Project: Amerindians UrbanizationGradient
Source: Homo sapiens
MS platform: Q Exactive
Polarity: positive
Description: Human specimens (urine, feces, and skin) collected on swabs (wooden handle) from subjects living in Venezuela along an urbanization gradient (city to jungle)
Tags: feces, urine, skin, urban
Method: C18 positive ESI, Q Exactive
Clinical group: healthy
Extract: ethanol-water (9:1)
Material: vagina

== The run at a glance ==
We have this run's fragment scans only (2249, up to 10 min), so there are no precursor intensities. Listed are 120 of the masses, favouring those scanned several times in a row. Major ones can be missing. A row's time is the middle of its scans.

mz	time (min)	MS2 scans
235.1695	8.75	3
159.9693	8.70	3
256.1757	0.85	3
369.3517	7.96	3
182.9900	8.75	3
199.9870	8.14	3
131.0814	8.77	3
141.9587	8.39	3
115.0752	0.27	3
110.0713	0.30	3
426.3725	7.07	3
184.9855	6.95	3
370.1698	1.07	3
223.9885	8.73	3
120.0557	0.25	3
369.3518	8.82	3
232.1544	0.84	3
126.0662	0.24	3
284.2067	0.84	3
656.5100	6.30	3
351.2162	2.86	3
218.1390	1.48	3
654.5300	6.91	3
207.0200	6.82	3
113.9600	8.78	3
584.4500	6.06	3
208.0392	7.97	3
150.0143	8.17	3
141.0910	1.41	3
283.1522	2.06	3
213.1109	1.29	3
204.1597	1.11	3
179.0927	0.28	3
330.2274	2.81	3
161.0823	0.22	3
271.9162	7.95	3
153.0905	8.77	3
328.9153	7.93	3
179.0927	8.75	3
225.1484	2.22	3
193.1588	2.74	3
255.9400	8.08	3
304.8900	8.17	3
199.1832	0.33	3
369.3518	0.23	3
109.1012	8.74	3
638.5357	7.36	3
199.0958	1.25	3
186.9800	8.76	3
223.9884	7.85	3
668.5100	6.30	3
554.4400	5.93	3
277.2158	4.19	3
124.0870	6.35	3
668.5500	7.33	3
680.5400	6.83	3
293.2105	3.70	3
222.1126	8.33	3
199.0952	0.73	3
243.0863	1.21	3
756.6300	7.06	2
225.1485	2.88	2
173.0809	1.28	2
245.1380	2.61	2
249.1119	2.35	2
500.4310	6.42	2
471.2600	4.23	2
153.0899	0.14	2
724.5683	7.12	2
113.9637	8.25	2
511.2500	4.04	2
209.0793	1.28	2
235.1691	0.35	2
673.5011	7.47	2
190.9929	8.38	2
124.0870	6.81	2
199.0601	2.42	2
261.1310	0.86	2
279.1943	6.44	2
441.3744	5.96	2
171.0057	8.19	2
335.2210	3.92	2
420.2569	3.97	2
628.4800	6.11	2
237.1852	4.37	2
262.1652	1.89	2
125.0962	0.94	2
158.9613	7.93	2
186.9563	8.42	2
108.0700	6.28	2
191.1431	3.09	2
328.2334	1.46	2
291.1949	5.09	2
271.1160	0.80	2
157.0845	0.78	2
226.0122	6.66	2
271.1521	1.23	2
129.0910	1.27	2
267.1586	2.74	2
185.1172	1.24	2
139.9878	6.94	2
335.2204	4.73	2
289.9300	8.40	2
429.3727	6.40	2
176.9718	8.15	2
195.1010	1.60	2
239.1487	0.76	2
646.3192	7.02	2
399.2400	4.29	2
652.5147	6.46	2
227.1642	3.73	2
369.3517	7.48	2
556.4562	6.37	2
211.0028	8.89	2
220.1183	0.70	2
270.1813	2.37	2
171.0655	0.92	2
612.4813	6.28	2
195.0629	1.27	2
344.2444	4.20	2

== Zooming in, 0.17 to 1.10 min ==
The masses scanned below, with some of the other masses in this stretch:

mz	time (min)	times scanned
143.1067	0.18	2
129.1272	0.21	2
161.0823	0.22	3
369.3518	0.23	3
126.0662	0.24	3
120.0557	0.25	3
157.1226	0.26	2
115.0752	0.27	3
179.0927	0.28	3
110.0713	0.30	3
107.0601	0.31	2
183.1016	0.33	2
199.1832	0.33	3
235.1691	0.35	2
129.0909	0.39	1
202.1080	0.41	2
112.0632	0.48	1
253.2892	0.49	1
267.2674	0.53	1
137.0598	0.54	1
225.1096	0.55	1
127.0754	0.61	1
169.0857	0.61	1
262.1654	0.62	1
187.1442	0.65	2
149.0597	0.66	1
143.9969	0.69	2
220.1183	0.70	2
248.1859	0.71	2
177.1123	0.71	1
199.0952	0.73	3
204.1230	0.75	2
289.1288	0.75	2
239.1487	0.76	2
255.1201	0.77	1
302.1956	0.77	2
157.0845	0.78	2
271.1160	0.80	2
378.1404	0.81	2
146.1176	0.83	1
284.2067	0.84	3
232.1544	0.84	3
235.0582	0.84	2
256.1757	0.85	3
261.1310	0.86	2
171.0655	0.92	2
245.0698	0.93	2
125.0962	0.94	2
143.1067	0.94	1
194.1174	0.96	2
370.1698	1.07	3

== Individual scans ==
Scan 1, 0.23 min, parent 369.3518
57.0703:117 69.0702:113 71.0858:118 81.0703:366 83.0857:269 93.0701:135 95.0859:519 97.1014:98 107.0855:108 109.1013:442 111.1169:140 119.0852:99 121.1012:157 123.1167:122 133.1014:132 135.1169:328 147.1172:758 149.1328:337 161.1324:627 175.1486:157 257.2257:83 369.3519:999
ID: Composition C27H45+; not identified further. Confidence 1.00. Likely class: Steroids and steroid derivatives.

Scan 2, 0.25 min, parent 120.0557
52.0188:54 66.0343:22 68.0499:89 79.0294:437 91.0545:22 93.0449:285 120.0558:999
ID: Composition C6H6N3+; not identified further. Confidence 1.00.

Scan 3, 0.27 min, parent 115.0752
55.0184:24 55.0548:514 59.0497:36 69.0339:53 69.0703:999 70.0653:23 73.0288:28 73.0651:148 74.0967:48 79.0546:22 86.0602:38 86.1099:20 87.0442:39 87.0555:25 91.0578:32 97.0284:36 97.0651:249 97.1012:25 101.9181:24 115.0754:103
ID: Fragments: 97.0651 C6H9O+, 73.0651 C4H9O+, 69.0703 C5H9+, 55.0548 C4H7+. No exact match. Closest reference: Mevalolactone, CC1(O)CCOC(=O)C1 ([M+H]+ 131.0703), shifted by -15.9949 (-O). That gives C6H10O2 ([M+H]+). Reads as one oxygen fewer (a deoxy form). The link is tentative.

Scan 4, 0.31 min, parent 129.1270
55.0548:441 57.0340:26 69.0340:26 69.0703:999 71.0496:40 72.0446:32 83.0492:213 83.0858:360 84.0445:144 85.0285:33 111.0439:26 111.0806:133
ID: Likely formula C8H16O ([M+H]+, ion C8H17O+). Confidence 0.93.
Candidates for C8H16O [M+H]+, with the chance of each: 1-Octen-3-ol, C=CC(O)CCCCC, p=0.10 | 3,4-dimethylhexanal, CCC(C)C(C)CC=O, p=0.03 | other, p=0.87

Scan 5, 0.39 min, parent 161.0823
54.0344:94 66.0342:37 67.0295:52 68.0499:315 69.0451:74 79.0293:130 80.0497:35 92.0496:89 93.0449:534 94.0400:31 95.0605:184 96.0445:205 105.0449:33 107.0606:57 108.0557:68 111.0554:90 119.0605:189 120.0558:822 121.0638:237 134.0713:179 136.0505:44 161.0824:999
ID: Composition C8H9N4+; not identified further. Confidence 1.00.

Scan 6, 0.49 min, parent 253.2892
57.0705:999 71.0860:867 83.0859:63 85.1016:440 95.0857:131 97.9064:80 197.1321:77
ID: Composition C18H37+; not identified further. Confidence 1.00.

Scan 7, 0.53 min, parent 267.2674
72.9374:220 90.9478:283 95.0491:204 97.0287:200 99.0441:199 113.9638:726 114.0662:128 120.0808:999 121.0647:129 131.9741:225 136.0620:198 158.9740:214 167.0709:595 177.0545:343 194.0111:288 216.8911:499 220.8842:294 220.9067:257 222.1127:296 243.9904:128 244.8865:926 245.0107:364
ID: Unassigned.

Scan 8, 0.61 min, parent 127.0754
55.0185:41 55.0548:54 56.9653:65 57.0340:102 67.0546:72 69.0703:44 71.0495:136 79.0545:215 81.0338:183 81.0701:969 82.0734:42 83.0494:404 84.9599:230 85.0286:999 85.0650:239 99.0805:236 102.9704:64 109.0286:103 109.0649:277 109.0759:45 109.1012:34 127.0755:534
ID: Assigned ions: 85.0286 C4H5O2+, 83.0494 C5H7O+, 81.0701 C6H9+. Composition C7H11O2+; not identified further. Confidence 1.00.

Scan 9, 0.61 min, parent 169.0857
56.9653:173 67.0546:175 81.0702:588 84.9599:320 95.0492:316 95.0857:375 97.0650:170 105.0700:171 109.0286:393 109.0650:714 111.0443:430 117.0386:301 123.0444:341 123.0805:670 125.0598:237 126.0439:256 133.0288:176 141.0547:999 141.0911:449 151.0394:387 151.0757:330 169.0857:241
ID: Composition C9H13O3+; not identified further. Confidence 1.00.

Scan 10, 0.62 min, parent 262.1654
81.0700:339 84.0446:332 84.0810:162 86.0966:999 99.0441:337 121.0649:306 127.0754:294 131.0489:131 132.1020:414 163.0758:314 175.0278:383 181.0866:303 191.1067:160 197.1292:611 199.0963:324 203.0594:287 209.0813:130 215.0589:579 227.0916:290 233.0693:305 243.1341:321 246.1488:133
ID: Fragments: 199.0963 C10H15O4+, 99.0441 C5H7O2+, 81.0700 C6H9+. Composition C12H24NO5+; not identified further. Confidence 0.93.

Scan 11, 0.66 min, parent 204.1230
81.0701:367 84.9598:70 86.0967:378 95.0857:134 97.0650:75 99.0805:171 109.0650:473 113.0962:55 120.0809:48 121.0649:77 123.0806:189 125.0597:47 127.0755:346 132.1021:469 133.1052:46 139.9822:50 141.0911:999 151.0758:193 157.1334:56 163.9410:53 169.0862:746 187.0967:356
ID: Composition C9H18NO4+; not identified further. Confidence 1.00.

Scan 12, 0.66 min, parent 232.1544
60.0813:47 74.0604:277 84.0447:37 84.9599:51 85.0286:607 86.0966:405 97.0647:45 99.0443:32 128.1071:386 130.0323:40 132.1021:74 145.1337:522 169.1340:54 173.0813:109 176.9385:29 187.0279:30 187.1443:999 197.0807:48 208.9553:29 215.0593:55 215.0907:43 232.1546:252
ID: Assigned product ions: 128.1071 C7H14NO+, 86.0966 C5H12N+, 85.0286 C4H5O2+, 74.0604 C3H8NO+. Lipid: CAR 4:0 (C11H21NO4, [M+H]+).

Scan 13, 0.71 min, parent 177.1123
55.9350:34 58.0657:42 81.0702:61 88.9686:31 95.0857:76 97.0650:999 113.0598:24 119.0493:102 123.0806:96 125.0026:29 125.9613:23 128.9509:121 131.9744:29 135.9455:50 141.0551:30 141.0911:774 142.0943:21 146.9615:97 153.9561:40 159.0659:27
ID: Likely formula C8H16O4 ([M+H]+, ion C8H17O4+). Confidence 0.96.
Candidates for C8H16O4 [M+H]+, with the chance of each: CC(O)C1(O)CCC(O)OC1C (in silico), p=0.18 | 2,3-Dihydropyrenophorolic acid, CC(O)CCC(O)CCC(=O)O, p=0.04 | other, p=0.78

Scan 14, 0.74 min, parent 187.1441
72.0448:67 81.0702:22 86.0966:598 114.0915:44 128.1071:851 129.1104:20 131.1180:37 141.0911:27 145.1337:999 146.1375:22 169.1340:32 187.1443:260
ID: [M+H]+, C9H18N2O2, CC(=O)NCCCCCNC(C)=O, N-(5-acetamidopentyl)acetamide [level 2]

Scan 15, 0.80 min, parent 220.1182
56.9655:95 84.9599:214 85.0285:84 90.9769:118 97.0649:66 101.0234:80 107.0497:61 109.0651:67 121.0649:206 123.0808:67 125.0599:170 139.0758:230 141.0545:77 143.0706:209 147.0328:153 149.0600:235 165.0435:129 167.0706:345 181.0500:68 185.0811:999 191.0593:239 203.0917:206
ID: Likely formula C9H14O5 ([M+NH4]+, ion C9H18NO5+). Confidence 0.96.
Candidates for C9H14O5 [M+NH4]+, with the chance of each: 3-hydroxy-4-(6-oxooxan-2-yl)butanoic acid, O=C(O)CC(O)CC1CCCC(=O)O1, p=0.04 | 4-oxononanedioic acid, O=C(O)CCCCC(=O)CCC(=O)O, p=0.04 | O=C(O)CCC1CCC(CC(=O)O)O1 (in silico), p=0.03 | other, p=0.89

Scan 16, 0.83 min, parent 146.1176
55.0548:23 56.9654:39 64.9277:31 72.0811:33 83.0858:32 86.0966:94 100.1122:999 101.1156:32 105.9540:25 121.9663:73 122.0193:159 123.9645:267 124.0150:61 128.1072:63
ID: Peaks explained: 100.1122 C6H14N+, 86.0966 C5H12N+. Composition C7H16NO2+; not identified further. Confidence 1.00. Likely class: Carboxylic acids and derivatives.

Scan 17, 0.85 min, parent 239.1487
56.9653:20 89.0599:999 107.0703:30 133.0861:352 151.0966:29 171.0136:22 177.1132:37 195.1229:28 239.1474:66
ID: Composition C10H23O6+; not identified further. May be an in-source fragment. Confidence 1.00.

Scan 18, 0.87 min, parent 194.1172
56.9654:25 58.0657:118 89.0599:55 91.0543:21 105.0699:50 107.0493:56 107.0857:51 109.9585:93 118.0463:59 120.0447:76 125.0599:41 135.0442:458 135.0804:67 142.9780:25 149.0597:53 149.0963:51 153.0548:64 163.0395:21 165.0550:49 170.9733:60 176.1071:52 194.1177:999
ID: Composition C11H16NO2+; not identified further. Confidence 1.00.

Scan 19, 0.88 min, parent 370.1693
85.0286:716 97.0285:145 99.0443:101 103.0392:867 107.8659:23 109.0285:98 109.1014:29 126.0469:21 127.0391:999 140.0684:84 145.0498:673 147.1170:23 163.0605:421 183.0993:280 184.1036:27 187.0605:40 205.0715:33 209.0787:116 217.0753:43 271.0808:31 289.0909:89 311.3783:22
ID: Likely formula C14H24O10 ([M+NH4]+, ion C14H28NO10+). Confidence 0.99. Likely class: Saccharolipids.
Candidates for C14H24O10 [M+NH4]+, with the chance of each: CCOC1OC(COC(=O)CC(C)(O)CC(=O)O)C(O)C(O)C1O, p=0.23 | CCOC1OC(CO)C(OC(=O)CC(C)(O)CC(=O)O)C(O)C1O, p=0.07 | other, p=0.70

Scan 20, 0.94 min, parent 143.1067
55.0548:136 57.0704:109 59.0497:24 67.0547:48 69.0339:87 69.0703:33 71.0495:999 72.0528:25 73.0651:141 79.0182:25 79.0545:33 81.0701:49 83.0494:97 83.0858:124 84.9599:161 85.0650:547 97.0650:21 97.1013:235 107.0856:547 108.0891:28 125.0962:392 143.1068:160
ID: Assigned ions: 107.0856 C8H11+, 85.0650 C5H9O+, 71.0495 C4H7O+. Composition C8H15O2+; not identified further. Confidence 1.00.

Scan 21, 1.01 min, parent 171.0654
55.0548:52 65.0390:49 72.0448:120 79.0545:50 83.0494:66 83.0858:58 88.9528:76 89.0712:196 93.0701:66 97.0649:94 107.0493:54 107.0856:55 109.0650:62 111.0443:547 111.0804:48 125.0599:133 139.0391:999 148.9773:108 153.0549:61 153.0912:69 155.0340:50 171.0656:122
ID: Composition C8H11O4+; not identified further. Confidence 1.00.

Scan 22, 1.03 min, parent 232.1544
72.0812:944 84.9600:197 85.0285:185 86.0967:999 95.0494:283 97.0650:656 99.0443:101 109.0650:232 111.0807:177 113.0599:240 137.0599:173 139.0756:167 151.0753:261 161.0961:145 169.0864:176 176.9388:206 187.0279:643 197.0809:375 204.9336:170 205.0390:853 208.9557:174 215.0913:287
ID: Fragments: 151.0753 C9H11O2+, 97.0650 C6H9O+, 95.0494 C6H7O+. Composition C11H22NO4+; not identified further. Confidence 0.95.

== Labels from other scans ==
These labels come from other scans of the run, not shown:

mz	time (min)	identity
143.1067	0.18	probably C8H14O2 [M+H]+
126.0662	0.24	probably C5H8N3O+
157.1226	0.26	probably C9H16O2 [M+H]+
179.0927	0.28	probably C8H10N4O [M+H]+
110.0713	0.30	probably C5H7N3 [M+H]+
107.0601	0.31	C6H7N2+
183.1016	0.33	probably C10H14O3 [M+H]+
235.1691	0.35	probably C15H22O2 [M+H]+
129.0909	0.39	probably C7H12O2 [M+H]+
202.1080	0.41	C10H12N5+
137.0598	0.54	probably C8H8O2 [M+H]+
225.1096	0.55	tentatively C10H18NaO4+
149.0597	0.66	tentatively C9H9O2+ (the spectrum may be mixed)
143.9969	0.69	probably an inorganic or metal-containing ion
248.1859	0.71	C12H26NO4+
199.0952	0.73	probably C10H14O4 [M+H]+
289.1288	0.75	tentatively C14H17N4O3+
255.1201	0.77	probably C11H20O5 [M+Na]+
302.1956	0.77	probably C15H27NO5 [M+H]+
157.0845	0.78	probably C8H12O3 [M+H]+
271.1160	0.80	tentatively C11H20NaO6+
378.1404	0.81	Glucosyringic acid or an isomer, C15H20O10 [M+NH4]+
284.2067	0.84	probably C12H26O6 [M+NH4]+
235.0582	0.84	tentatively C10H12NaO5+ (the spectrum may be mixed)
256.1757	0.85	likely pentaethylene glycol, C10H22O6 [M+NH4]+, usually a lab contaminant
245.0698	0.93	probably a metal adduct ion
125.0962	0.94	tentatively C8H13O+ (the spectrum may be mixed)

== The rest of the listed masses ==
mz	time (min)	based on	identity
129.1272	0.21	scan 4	probably C8H16O [M+H]+
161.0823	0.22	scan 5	C8H9N4+
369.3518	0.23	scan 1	C27H45+
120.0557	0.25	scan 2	C6H6N3+
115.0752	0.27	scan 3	probably C6H10O2 [M+H]+
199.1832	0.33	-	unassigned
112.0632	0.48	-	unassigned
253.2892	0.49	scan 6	C18H37+
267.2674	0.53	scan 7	unassigned
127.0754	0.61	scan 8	C7H11O2+
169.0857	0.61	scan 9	C9H13O3+
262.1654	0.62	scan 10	C12H24NO5+
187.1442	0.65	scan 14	putatively N-(5-acetamidopentyl)acetamide, C9H18N2O2 [M+H]+
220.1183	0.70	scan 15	probably C9H14O5 [M+NH4]+
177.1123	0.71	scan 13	probably C8H16O4 [M+H]+
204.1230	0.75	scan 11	C9H18NO4+
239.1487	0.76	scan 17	C10H23O6+
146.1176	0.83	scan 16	C7H16NO2+
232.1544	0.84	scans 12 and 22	CAR 4:0, C11H21NO4 [M+H]+
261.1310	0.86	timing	probably [M+Na]+ of the molecule that gives 256.1757 (likely pentaethylene glycol), usually a lab contaminant
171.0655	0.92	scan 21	C8H11O4+
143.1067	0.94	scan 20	C8H15O2+
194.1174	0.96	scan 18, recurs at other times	C11H16NO2+ (perhaps background, or a peak's tail)
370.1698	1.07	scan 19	probably C14H24O10 [M+NH4]+

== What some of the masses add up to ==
- At 0.85 min, 2 masses probably come from one molecule, likely pentaethylene glycol (C10H22O6), usually a lab contaminant: 256.1757 [M+NH4]+ and 261.1310 [M+Na]+.